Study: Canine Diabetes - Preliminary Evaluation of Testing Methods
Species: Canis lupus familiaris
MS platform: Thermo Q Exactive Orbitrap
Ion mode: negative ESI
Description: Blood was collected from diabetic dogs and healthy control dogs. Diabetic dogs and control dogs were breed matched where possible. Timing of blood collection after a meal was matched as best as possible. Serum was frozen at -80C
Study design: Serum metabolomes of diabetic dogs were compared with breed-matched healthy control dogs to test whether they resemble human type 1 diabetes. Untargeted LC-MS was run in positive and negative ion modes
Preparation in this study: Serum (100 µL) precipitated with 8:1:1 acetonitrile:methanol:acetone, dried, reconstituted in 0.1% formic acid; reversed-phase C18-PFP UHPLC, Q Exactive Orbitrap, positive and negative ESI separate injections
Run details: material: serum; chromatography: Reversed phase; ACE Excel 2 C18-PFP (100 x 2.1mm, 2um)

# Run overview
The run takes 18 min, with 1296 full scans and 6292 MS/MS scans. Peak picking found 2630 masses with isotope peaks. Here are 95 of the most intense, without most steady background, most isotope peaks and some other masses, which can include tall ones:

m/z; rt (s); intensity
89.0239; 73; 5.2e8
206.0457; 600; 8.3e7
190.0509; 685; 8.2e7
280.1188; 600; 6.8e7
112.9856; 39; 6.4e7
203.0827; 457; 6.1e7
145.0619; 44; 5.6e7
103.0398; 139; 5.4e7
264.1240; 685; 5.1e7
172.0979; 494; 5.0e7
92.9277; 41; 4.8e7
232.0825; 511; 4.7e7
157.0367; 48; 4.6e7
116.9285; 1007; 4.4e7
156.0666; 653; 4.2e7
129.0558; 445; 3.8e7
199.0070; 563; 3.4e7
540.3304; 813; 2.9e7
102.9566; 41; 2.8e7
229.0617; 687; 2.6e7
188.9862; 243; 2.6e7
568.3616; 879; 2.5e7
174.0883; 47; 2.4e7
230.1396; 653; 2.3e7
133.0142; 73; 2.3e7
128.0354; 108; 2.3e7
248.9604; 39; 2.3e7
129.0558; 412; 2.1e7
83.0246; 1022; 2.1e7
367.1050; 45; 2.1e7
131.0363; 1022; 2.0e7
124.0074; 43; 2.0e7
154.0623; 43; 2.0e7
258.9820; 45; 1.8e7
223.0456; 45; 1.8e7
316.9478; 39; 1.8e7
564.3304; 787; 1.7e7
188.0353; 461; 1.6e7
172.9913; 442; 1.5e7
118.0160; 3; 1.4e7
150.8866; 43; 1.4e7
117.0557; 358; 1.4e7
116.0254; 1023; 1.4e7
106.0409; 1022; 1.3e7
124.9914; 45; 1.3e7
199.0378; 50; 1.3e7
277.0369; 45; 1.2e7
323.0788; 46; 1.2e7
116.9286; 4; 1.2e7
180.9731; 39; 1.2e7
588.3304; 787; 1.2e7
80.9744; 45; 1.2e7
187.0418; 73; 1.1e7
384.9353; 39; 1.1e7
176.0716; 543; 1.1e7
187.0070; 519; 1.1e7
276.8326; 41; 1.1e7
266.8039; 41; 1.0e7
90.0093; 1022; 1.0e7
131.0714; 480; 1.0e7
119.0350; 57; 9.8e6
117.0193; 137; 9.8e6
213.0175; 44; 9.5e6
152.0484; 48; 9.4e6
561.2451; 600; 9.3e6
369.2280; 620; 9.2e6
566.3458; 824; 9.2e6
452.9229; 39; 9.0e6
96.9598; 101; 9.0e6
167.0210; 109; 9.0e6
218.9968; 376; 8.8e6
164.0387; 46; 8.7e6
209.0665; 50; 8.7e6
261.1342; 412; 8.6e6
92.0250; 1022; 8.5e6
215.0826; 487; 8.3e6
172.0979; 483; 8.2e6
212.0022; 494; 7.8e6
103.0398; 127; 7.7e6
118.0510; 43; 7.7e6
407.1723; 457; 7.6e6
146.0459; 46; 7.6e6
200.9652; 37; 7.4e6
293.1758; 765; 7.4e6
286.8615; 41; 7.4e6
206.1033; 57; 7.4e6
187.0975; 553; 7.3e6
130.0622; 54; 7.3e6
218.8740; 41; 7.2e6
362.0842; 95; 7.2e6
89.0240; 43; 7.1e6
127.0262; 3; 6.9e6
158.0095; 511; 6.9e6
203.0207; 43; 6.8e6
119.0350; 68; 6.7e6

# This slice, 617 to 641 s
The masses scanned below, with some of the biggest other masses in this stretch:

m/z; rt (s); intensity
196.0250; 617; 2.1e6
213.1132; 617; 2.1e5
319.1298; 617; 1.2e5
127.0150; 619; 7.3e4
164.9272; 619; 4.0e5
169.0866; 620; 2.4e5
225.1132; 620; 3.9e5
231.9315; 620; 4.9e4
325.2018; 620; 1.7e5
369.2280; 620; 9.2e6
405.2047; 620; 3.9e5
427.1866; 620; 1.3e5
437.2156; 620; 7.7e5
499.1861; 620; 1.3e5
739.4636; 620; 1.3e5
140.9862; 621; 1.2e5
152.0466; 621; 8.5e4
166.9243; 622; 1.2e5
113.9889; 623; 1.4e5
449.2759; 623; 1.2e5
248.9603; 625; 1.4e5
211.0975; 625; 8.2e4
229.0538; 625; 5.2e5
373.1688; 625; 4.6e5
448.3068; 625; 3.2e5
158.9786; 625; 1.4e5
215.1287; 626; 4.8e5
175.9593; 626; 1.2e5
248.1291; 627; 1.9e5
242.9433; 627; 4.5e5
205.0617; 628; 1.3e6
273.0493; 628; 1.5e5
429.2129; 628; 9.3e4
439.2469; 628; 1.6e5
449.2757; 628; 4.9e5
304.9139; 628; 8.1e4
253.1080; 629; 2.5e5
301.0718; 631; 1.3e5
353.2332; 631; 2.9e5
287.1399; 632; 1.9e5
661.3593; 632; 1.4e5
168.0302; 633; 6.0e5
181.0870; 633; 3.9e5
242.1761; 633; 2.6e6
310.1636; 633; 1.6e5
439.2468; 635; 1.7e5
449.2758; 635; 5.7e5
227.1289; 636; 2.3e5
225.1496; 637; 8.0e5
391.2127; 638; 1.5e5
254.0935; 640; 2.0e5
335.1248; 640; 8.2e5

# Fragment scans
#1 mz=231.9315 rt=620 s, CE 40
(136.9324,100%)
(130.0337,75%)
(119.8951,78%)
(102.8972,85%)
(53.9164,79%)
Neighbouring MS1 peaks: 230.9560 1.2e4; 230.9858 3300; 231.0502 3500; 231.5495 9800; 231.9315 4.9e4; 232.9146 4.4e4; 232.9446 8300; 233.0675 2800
Likely inorganic or metal-containing ion. Estimated probability 0.65.

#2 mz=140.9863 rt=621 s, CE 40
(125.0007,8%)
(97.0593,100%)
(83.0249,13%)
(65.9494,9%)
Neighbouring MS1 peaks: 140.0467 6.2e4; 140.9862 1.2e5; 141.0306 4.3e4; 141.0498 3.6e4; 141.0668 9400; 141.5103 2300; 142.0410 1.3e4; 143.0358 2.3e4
Best ion formula, uncertain: C2H5O5S-. Some main peaks are unassigned, so the spectrum may be mixed.

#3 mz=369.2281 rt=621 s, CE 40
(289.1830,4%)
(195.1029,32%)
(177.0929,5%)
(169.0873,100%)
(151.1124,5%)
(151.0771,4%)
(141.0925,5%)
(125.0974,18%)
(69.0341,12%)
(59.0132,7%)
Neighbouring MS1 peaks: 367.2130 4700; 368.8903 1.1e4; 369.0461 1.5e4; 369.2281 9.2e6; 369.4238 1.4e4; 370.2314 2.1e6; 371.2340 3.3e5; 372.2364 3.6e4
TXB2, C20H34O6, [M-H]-, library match (level 2). SMILES CCCCCC(O)C=CC1OC(O)CC(O)C1CC=CCCCC(=O)O.
Annotated peaks:
m/z 59.0132 C2H3O2- acetate or sugar cross-ring ion
m/z 69.0341 C4H5O-
m/z 125.0974 C8H13O- (piece *C=CC(O)CCCCC)
m/z 141.0925 C8H13O2-
m/z 151.0771 C9H11O2-
m/z 151.1124 C10H15O-
m/z 169.0873 C9H13O3-
m/z 177.0929 C11H13O2-
m/z 195.1029 C11H15O3-

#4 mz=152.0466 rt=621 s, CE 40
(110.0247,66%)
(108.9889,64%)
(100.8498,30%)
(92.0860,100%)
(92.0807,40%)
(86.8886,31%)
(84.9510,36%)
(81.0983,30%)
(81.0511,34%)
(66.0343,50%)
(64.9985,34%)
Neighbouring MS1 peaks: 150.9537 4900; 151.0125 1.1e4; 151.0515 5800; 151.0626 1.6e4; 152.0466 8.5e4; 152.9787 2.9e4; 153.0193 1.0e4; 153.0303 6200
Best ion formula, uncertain: C6H6N3O2-. Some main peaks are unassigned, so the spectrum may be mixed.

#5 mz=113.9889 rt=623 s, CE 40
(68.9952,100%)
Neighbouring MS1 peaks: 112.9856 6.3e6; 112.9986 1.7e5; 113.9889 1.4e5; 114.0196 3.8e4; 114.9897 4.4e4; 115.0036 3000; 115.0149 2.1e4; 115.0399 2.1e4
Likely Trifluoroacetic acid, O=C(O)C(F)(F)F (C2HF3O2, [M-H]-). What was isolated is the M+1 isotope of that ion. Estimated probability 0.77.

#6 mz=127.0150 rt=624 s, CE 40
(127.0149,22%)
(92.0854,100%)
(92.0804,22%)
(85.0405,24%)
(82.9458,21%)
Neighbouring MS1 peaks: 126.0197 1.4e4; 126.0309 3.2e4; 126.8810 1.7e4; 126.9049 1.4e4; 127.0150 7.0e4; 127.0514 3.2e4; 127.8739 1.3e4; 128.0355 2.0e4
Best ion formula, uncertain: C4H3N2O3-. This scan alone may not settle the call. The spectrum may be mixed.

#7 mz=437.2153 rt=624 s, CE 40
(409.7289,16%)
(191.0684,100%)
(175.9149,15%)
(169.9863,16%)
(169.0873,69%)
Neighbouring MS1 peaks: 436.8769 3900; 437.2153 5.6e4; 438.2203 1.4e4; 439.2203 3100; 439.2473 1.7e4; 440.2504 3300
Appears at about the same time as scan 3, and together they fit one molecule, C20H34O6, as [M-H]- there and [M-H+HCOONa]- here. [M-H+HCOONa]- of C20H34O6; best candidate, uncertain: TXB2, CCCCCC(O)C=CC1OC(O)CC(O)C1CC=CCCCC(=O)O. This ion alone may not settle the call. Estimated probability 0.65.
Annotated peaks:
m/z 169.0873 C9H13O3-
m/z 191.0684 C9H12NaO3-

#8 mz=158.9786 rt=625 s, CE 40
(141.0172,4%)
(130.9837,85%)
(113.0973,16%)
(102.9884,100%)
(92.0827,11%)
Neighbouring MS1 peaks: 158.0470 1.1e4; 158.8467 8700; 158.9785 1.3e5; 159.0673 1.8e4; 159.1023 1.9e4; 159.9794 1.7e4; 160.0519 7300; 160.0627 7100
Mass differences fit CO to 130.9837. No formula scored well. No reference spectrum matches.

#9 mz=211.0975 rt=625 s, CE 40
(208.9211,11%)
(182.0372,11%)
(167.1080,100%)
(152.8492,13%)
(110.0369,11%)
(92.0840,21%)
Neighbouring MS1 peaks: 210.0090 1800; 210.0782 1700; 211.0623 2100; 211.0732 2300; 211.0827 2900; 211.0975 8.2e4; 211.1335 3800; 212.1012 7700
C11H15O4-; most likely C11H16O4 as [M-H]-. No structure assigned. This scan alone may not settle the call. Estimated probability 0.79.
Annotated peaks:
m/z 110.0369 C6H6O2-•
m/z 167.1080 C10H15O2- (CO2 lost)

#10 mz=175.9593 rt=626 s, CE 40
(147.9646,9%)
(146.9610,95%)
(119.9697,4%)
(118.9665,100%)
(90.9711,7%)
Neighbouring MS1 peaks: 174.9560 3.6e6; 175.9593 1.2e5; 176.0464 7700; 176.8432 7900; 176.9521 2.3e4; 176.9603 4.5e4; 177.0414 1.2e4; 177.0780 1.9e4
Likely inorganic or metal-containing ion. Estimated probability 0.80.

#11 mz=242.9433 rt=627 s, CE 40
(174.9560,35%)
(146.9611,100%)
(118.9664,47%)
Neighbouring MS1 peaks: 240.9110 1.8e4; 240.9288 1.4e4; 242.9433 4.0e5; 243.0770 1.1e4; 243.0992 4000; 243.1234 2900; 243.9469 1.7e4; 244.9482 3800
Likely inorganic or metal-containing ion. Estimated probability 0.80.

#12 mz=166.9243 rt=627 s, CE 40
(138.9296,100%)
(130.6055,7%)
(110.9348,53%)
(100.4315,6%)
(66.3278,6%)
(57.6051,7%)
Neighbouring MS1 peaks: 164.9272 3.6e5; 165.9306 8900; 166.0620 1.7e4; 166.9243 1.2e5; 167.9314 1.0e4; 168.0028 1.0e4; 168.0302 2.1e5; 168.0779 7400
Likely inorganic or metal-containing ion. Estimated probability 0.80.

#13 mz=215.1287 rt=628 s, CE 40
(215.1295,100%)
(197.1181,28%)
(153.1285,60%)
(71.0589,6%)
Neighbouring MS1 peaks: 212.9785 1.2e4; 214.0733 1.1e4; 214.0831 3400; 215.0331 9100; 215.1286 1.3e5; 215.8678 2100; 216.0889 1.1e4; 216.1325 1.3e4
C11H19O4-; most likely C11H20O4 as [M-H]-. No structure assigned. Estimated probability 0.92.
Annotated peaks:
m/z 153.1285 C10H17O- (CH2O3 lost)
m/z 197.1181 C11H17O3- (H2O lost)
m/z 215.1295 C11H19O4- precursor

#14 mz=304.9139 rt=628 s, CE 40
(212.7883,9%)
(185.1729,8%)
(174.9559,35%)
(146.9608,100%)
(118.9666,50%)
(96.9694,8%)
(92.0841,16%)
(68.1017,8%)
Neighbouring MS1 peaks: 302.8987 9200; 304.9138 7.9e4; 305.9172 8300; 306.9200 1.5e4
Likely inorganic or metal-containing ion. Estimated probability 0.80.

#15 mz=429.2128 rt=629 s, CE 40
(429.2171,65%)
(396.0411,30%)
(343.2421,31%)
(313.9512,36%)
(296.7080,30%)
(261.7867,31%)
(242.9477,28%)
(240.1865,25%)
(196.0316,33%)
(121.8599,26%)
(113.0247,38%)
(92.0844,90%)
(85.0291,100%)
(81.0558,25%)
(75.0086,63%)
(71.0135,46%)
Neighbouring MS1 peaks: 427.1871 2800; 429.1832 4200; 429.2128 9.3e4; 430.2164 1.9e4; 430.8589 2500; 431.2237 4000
No formula scored well. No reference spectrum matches.

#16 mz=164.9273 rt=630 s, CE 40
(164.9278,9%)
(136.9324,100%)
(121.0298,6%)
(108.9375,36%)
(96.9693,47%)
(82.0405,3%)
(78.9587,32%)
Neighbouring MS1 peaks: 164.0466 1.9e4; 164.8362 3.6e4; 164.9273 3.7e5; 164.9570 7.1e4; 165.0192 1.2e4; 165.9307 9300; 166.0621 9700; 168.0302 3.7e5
Likely inorganic or metal-containing ion. Estimated probability 0.80.

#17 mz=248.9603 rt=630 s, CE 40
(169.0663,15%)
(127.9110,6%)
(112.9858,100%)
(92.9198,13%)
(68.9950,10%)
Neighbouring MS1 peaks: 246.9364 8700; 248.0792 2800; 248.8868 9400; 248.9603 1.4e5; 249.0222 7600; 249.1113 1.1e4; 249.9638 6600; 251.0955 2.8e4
Likely inorganic or metal-containing ion. Estimated probability 0.65.

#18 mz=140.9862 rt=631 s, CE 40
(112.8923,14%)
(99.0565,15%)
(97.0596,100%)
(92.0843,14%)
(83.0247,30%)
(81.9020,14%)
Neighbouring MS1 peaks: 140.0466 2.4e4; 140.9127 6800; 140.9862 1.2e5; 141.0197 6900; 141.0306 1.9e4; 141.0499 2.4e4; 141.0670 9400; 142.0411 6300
No formula scored well. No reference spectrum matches.

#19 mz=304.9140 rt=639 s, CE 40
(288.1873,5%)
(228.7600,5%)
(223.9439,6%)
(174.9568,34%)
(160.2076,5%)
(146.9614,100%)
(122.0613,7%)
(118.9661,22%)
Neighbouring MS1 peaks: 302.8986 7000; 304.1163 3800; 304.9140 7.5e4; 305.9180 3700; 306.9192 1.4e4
Likely inorganic or metal-containing ion. Estimated probability 0.80.

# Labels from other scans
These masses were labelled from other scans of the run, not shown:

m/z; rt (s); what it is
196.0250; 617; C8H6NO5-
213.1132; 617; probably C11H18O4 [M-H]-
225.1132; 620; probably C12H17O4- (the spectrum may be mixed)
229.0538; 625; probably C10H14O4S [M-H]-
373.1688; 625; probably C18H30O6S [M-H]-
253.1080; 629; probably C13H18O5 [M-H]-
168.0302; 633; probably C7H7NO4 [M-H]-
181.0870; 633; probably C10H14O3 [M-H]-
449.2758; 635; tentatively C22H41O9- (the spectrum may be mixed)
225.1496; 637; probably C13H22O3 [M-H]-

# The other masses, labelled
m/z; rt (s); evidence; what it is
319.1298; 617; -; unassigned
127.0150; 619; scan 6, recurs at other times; tentatively C4H3N2O3- (the spectrum may be mixed) (perhaps background, or a peak's tail)
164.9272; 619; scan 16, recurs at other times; probably an inorganic or metal-containing ion (perhaps background, or a peak's tail)
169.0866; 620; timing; probably an in-source fragment of the molecule that gives 369.2280 (putatively TXB2)
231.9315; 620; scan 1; probably an inorganic or metal-containing ion
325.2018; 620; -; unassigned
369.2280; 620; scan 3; putatively TXB2, C20H34O6 [M-H]-
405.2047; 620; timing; probably [M+Cl]- of the molecule that gives 369.2280 (putatively TXB2)
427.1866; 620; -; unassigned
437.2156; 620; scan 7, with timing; probably [M-H+HCOONa]- of the molecule that gives 369.2280 (putatively TXB2)
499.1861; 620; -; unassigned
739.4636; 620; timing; probably [2M-H]- of the molecule that gives 369.2280 (putatively TXB2)
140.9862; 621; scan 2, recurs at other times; tentatively C2H5O5S- (the spectrum may be mixed) (perhaps background, or a peak's tail)
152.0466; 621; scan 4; tentatively C6H6N3O2- (the spectrum may be mixed)
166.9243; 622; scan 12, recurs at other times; probably an inorganic or metal-containing ion (perhaps background, or a peak's tail)
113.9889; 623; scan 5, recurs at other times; perhaps an isotope peak of C2F3O2- (perhaps background, or a peak's tail)
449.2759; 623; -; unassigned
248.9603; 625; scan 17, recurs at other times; probably an inorganic or metal-containing ion (perhaps background, or a peak's tail)
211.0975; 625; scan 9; probably C11H16O4 [M-H]-
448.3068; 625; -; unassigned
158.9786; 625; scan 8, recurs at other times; unassigned (perhaps background, or a peak's tail)
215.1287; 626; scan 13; probably C11H20O4 [M-H]-
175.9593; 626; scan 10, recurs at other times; probably an inorganic or metal-containing ion (perhaps background, or a peak's tail)
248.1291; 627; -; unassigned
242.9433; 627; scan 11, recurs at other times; probably an inorganic or metal-containing ion (perhaps background, or a peak's tail)
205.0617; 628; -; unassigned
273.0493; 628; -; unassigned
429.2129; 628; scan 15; unassigned
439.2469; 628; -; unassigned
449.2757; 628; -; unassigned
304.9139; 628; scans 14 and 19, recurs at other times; probably an inorganic or metal-containing ion (perhaps background, or a peak's tail)
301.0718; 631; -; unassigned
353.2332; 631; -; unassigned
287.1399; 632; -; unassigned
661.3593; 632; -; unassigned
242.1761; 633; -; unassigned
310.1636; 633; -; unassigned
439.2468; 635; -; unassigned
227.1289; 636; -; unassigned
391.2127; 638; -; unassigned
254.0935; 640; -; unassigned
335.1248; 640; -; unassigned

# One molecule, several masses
- At 620 s, 5 masses probably come from one molecule, putatively TXB2 (C20H34O6): 369.2280 [M-H]-, 405.2047 [M+Cl]-, 437.2156 [M-H+HCOONa]-, 739.4636 [2M-H]- and 169.0866 fragment.